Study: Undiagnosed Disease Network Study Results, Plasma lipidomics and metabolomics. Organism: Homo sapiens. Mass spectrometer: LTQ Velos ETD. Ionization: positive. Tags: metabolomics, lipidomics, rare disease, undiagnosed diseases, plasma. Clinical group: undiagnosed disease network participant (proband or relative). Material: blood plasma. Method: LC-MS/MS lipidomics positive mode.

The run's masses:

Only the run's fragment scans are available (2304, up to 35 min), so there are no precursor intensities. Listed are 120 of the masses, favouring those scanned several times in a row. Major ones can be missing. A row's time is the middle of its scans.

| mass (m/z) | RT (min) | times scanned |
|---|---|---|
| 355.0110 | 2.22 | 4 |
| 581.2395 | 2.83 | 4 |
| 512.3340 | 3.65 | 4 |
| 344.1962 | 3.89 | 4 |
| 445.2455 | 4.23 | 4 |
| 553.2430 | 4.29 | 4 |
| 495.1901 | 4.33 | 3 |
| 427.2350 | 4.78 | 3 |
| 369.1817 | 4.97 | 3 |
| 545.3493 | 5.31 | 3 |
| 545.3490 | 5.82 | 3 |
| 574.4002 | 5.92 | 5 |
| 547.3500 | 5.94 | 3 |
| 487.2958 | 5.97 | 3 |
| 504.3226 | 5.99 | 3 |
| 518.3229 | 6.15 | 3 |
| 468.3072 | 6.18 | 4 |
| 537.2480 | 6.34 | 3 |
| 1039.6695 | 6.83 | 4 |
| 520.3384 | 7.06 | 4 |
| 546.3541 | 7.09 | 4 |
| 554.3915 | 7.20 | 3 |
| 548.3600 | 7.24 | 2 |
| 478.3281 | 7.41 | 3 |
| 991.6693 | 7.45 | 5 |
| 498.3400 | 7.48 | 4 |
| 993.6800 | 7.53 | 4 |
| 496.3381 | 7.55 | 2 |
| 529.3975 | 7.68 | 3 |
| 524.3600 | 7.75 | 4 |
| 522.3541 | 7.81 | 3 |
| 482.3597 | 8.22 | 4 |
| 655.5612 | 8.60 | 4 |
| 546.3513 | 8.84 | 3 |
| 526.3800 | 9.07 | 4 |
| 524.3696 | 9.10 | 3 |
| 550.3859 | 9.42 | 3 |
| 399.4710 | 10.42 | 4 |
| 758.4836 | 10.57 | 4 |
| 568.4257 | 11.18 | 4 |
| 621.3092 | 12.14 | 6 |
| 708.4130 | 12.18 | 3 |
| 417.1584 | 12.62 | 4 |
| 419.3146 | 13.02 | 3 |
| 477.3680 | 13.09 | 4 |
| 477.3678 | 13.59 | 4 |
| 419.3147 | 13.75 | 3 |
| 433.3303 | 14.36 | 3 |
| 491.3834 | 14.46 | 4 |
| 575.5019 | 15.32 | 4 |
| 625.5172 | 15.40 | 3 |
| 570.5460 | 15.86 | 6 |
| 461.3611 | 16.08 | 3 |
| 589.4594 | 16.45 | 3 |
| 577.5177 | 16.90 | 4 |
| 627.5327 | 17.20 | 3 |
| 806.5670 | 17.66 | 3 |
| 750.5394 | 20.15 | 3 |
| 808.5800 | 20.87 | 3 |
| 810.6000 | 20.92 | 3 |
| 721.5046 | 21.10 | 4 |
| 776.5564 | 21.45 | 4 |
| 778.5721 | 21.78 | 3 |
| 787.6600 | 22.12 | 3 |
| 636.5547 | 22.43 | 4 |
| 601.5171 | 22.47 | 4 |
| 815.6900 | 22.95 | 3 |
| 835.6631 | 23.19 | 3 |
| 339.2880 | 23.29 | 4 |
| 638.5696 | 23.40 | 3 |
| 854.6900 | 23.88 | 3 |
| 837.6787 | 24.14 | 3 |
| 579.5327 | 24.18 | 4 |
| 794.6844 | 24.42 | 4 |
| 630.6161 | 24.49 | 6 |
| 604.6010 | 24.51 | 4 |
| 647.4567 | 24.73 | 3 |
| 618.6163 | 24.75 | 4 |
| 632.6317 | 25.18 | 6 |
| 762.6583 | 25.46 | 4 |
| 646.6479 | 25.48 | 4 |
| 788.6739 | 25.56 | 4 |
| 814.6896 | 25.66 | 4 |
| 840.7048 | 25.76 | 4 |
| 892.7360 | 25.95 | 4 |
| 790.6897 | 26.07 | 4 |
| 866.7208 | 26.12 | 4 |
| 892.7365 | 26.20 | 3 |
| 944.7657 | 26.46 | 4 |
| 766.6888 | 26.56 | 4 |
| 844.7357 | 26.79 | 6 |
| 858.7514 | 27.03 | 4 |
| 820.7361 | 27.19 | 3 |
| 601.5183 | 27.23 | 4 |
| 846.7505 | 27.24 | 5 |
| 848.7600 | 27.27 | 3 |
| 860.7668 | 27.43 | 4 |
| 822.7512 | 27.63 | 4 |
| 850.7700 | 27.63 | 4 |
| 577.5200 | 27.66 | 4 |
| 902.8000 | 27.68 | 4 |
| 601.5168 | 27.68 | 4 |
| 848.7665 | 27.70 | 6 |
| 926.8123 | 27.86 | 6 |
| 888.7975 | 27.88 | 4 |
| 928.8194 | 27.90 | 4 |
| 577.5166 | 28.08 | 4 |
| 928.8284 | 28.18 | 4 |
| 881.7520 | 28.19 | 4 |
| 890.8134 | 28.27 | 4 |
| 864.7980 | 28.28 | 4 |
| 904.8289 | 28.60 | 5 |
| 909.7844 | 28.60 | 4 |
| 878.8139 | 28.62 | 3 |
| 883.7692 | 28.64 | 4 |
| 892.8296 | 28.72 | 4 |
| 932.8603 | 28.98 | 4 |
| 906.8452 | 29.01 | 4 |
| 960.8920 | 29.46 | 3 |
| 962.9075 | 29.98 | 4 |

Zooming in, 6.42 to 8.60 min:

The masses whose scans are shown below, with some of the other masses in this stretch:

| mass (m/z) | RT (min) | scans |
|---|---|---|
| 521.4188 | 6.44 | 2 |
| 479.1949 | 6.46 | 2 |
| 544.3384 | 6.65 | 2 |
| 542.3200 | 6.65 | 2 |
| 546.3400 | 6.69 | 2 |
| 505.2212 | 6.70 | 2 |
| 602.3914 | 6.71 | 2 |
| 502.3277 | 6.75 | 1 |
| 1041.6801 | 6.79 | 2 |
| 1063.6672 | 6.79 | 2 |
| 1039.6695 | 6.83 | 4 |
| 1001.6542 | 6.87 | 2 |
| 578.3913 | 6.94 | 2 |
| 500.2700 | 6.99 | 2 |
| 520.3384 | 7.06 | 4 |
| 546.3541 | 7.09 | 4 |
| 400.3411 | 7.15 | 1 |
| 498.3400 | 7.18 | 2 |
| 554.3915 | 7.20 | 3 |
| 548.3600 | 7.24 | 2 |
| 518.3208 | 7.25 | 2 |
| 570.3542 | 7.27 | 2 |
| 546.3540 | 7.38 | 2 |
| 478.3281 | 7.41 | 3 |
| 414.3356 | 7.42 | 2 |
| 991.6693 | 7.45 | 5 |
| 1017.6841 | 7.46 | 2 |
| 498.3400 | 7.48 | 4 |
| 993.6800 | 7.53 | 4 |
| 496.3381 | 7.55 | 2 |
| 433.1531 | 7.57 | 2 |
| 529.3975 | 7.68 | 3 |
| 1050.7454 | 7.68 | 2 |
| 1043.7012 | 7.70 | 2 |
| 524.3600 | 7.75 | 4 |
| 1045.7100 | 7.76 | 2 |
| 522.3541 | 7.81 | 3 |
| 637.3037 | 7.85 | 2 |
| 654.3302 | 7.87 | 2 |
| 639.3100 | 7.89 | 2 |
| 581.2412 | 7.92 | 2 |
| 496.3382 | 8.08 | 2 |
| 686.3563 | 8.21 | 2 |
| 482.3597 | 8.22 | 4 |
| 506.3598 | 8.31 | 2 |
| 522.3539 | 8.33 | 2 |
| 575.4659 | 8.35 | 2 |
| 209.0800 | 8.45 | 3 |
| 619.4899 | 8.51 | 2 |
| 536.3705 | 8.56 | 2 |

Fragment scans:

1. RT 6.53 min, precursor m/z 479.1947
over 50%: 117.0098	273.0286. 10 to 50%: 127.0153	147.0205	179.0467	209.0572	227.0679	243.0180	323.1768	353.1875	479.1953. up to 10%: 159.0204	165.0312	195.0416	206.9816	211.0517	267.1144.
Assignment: Ion C21H37O8P2+, likely [M+H]+ of C21H36O8P2; structure open. (p = 0.81).
Fragment ions:
- 479.1953 precursor
- 353.1875 C19H30O4P+
- 323.1768 C18H28O3P+
- 273.0286 C7H15O7P2+
- 243.0180 C6H13O6P2+
- 211.0517 C10H12O3P+
- 209.0572 C7H14O5P+
- 206.9816 C2H9O7P2+
- 195.0416 C6H12O5P+
- 179.0467 C6H12O4P+
- 147.0205 C5H8O3P+
- 127.0153 C2H8O4P+
Chance of each structure for C21H36O8P2 [M+H]+:
- COP(=O)(OC)OCC1(CO)COP(Oc2ccc(C(C)(C)C)cc2C(C)(C)C)OC1 (in silico) 13%
- other 87%

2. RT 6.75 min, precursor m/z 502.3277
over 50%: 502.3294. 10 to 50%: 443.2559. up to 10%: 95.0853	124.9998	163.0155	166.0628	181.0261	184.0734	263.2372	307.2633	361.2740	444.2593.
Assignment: Ion formula probably C26H49NO6P+. (p = 0.88).
Fragment ions:
- 502.3294 precursor
- 443.2559 C23H40O6P+ loss of C3H9N
- 361.2740 C23H37O3+
- 184.0734 C5H15NO4P+
- 181.0261 C5H10O5P+
- 166.0628 C5H13NO3P+
- 163.0155 C5H8O4P+
- 124.9998 C2H6O4P+

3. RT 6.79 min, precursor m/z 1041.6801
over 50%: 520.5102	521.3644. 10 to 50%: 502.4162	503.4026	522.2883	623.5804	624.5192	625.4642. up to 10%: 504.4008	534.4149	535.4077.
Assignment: Ion formula probably C52H101N2O14P2+. What was isolated is the M+2 isotope of that ion.

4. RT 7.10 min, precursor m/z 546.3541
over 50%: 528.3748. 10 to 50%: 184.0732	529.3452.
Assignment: Ion formula probably C28H53NO7P+. Much of the strong signal is not assigned to this ion.

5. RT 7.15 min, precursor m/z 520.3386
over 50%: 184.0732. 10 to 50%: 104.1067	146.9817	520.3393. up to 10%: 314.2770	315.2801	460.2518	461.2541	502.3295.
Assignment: Tentatively the lipid LPC 18:2 (C26H50NO7P, [M+H]+). (p = 0.53).
Fragment ions:
- 520.3393 precursor
- 502.3295 C26H49NO6P+ loss of H2O
- 184.0732 C5H15NO4P+
- 104.1067 C5H14NO+

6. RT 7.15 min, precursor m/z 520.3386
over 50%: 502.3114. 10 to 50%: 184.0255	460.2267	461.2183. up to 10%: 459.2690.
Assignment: Ion formula C26H51NO7P+; adduct and structure open. This scan alone may not settle the call. Much of the strong signal is not assigned to this ion.

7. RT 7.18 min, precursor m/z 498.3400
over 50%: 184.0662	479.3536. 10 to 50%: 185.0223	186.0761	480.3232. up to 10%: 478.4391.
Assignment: Ion formula probably C27H48NO7+. This scan alone may not settle the call. Much of the strong signal is not assigned to this ion.

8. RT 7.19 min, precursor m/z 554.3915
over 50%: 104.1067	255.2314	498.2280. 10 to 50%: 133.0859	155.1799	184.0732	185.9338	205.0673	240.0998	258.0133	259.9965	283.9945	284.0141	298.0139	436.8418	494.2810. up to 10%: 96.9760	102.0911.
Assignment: Small ions: 155.1799 C11H23+, 133.0859 C6H13O3+, 104.1067 C5H14NO+, 102.0911 C5H12NO+. No confident formula. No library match.

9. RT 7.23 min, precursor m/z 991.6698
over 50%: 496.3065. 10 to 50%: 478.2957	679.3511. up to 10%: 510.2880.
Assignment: Ion formula probably C48H101N2O14P2+. This scan alone may not settle the call. (p = 0.70).
Fragment ions:
- 478.2957 C30H40NO4+

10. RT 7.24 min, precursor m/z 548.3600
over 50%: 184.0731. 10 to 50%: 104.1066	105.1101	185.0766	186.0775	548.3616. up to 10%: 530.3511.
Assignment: Tentatively the lipid LPC 20:3 (C28H52NO7P, [M+H]+). What was isolated is the M+2 isotope of that ion. (p = 0.63)

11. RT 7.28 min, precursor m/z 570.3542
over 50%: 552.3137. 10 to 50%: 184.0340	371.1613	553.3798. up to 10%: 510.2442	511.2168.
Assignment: Ion formula C30H53NO7P+; adduct and structure open. This scan alone may not settle the call. Much of the strong signal is not assigned to this ion.

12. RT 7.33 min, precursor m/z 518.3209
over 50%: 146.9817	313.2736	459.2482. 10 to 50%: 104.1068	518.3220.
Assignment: Tentatively the lipid LPC 16:0 (C24H50NO7P, [M+Na]+). (p = 0.64).
Fragment ions:
- 518.3220 precursor
- 459.2482 C21H41NaO7P+ loss of C3H9N
- 313.2736 C19H37O3+
- 146.9817 C2H5NaO4P+
- 104.1068 C5H14NO+

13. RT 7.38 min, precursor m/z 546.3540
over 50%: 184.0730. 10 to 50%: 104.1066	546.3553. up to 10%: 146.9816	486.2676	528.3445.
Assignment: Likely the lipid LPC 20:3 (C28H52NO7P, [M+H]+). (p = 0.71).
Fragment ions:
- 546.3553 precursor
- 528.3445 C28H51NO6P+ loss of H2O
- 184.0730 C5H15NO4P+
- 104.1066 C5H14NO+

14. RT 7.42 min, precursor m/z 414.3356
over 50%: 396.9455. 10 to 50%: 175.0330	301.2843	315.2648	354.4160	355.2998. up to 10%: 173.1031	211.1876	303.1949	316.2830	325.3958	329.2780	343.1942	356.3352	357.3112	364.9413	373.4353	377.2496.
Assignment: Ion formula probably C27H44NO2+.

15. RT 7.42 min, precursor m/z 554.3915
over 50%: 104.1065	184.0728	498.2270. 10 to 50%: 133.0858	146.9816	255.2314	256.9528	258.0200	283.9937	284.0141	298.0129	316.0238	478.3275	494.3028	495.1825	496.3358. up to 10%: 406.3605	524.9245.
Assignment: Ion formula probably C26H57N3O7P+. This scan alone may not settle the call.

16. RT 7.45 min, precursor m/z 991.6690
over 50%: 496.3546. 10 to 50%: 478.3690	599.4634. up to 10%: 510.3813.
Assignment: Ion formula C48H101N2O14P2+; adduct and structure open. This scan alone may not settle the call. (p = 0.96).
Fragment ions:
- 510.3813 C26H58NO4P2+

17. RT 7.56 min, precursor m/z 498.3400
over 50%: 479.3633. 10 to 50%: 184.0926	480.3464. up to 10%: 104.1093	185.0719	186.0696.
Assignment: Ion formula probably C27H48NO7+. This scan alone may not settle the call. Much of the strong signal is not assigned to this ion.

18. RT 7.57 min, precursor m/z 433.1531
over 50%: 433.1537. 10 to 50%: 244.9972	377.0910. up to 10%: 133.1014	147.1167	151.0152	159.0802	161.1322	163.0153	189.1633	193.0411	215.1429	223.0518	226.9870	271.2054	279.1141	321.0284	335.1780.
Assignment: Mass differences fit C4H8 to 377.0910. Small ions: 161.1322 C12H17+, 147.1167 C11H15+. Formula candidates: C24H27NaO4P+, score 0.08. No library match.

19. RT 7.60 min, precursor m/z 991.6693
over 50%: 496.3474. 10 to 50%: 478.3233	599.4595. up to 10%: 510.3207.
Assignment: Ion formula C48H101N2O14P2+; adduct and structure open. This scan alone may not settle the call. (p = 0.97).
Fragment ions:
- 599.4595 C33H63N2O7+
- 510.3207 C31H44NO5+

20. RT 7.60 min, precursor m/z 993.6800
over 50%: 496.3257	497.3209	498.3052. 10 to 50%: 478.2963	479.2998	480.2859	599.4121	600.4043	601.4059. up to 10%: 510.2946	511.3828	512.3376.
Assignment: Ion formula probably C48H101N2O14P2+. What was isolated is the M+2 isotope of that ion. (p = 0.52)

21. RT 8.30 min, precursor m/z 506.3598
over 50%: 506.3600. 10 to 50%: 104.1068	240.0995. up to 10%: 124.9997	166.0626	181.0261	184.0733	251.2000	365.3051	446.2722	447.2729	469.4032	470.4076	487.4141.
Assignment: Ion C26H53NO6P+, likely [M+H]+ of C26H52NO6P; structure open. (p = 0.98). Likely class: Glycerophospholipids.
Fragment ions:
- 506.3600 precursor
- 365.3051 C23H41O3+
- 240.0995 C8H19NO5P+
- 184.0733 C5H15NO4P+
- 181.0261 C5H10O5P+
- 166.0626 C5H13NO3P+
- 124.9997 C2H6O4P+
- 104.1068 C5H14NO+

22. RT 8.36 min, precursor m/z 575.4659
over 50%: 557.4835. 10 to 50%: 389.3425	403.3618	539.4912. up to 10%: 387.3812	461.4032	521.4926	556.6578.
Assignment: Ion formula C36H63O5+; adduct and structure open. This scan alone may not settle the call. Much of the strong signal is not assigned to this ion.

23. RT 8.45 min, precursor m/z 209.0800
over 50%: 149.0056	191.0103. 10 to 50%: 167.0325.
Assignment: Ion formula probably C11H13O4+. This scan alone may not settle the call. Much of the strong signal is not assigned to this ion.

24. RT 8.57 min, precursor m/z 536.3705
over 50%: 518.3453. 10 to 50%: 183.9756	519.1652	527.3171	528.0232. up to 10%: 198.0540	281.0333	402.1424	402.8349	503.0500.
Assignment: Ion formula C27H55NO7P+; adduct and structure open. This scan alone may not settle the call. Much of the strong signal is not assigned to this ion.

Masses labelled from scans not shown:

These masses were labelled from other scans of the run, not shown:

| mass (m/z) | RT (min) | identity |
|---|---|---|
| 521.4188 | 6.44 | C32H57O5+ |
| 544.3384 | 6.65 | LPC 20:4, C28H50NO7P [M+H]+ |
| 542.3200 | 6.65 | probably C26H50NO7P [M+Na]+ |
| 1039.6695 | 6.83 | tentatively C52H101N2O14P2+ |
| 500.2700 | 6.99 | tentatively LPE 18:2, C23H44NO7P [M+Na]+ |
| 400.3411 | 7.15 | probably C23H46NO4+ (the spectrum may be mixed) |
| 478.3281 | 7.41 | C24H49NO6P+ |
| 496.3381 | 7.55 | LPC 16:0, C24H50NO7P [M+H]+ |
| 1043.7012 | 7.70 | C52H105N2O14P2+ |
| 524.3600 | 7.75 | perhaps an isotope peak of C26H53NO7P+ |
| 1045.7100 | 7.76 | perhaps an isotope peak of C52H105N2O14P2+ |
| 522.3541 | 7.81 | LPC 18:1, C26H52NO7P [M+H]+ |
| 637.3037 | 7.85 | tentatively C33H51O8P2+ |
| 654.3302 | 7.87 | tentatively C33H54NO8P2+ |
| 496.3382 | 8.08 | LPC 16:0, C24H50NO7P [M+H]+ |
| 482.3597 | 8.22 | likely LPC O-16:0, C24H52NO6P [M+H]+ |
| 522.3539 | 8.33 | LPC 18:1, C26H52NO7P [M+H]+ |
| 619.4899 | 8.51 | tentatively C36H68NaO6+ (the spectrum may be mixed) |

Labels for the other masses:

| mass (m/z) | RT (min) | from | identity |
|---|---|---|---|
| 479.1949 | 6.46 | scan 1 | probably C21H36O8P2 [M+H]+ |
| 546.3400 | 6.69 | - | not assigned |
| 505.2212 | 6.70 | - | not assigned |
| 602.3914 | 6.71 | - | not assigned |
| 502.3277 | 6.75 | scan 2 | tentatively C26H49NO6P+ |
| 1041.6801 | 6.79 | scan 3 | perhaps an isotope peak of C52H101N2O14P2+ |
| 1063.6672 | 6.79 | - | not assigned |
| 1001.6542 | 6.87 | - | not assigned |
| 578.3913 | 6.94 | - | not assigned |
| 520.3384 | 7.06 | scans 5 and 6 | tentatively LPC 18:2, C26H50NO7P [M+H]+ |
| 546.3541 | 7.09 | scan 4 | tentatively C28H53NO7P+ (the spectrum may be mixed) |
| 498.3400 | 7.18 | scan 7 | tentatively C27H48NO7+ (the spectrum may be mixed) |
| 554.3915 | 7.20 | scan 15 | tentatively C26H57N3O7P+ |
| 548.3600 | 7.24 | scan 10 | perhaps an isotope peak of C28H53NO7P+ |
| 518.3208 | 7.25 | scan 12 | tentatively LPC 16:0, C24H50NO7P [M+Na]+ |
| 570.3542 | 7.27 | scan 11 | probably C30H53NO7P+ (the spectrum may be mixed) |
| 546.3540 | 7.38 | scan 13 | likely LPC 20:3, C28H52NO7P [M+H]+ |
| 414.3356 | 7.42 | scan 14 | tentatively C27H44NO2+ |
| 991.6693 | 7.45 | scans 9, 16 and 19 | tentatively C48H101N2O14P2+ |
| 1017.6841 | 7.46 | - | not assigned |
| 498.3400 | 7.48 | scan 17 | tentatively C27H48NO7+ (the spectrum may be mixed) |
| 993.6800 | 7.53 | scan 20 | perhaps an isotope peak of C48H101N2O14P2+ |
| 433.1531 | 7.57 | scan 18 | not assigned |
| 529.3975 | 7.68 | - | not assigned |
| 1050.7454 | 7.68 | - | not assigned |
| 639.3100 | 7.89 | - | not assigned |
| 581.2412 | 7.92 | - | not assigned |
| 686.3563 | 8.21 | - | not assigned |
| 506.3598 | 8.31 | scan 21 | probably C26H52NO6P [M+H]+ |
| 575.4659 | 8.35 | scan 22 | probably C36H63O5+ (the spectrum may be mixed) |
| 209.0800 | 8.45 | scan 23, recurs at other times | tentatively C11H13O4+ (the spectrum may be mixed) (perhaps background, or a peak's tail) |
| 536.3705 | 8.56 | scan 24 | probably C27H55NO7P+ (the spectrum may be mixed) |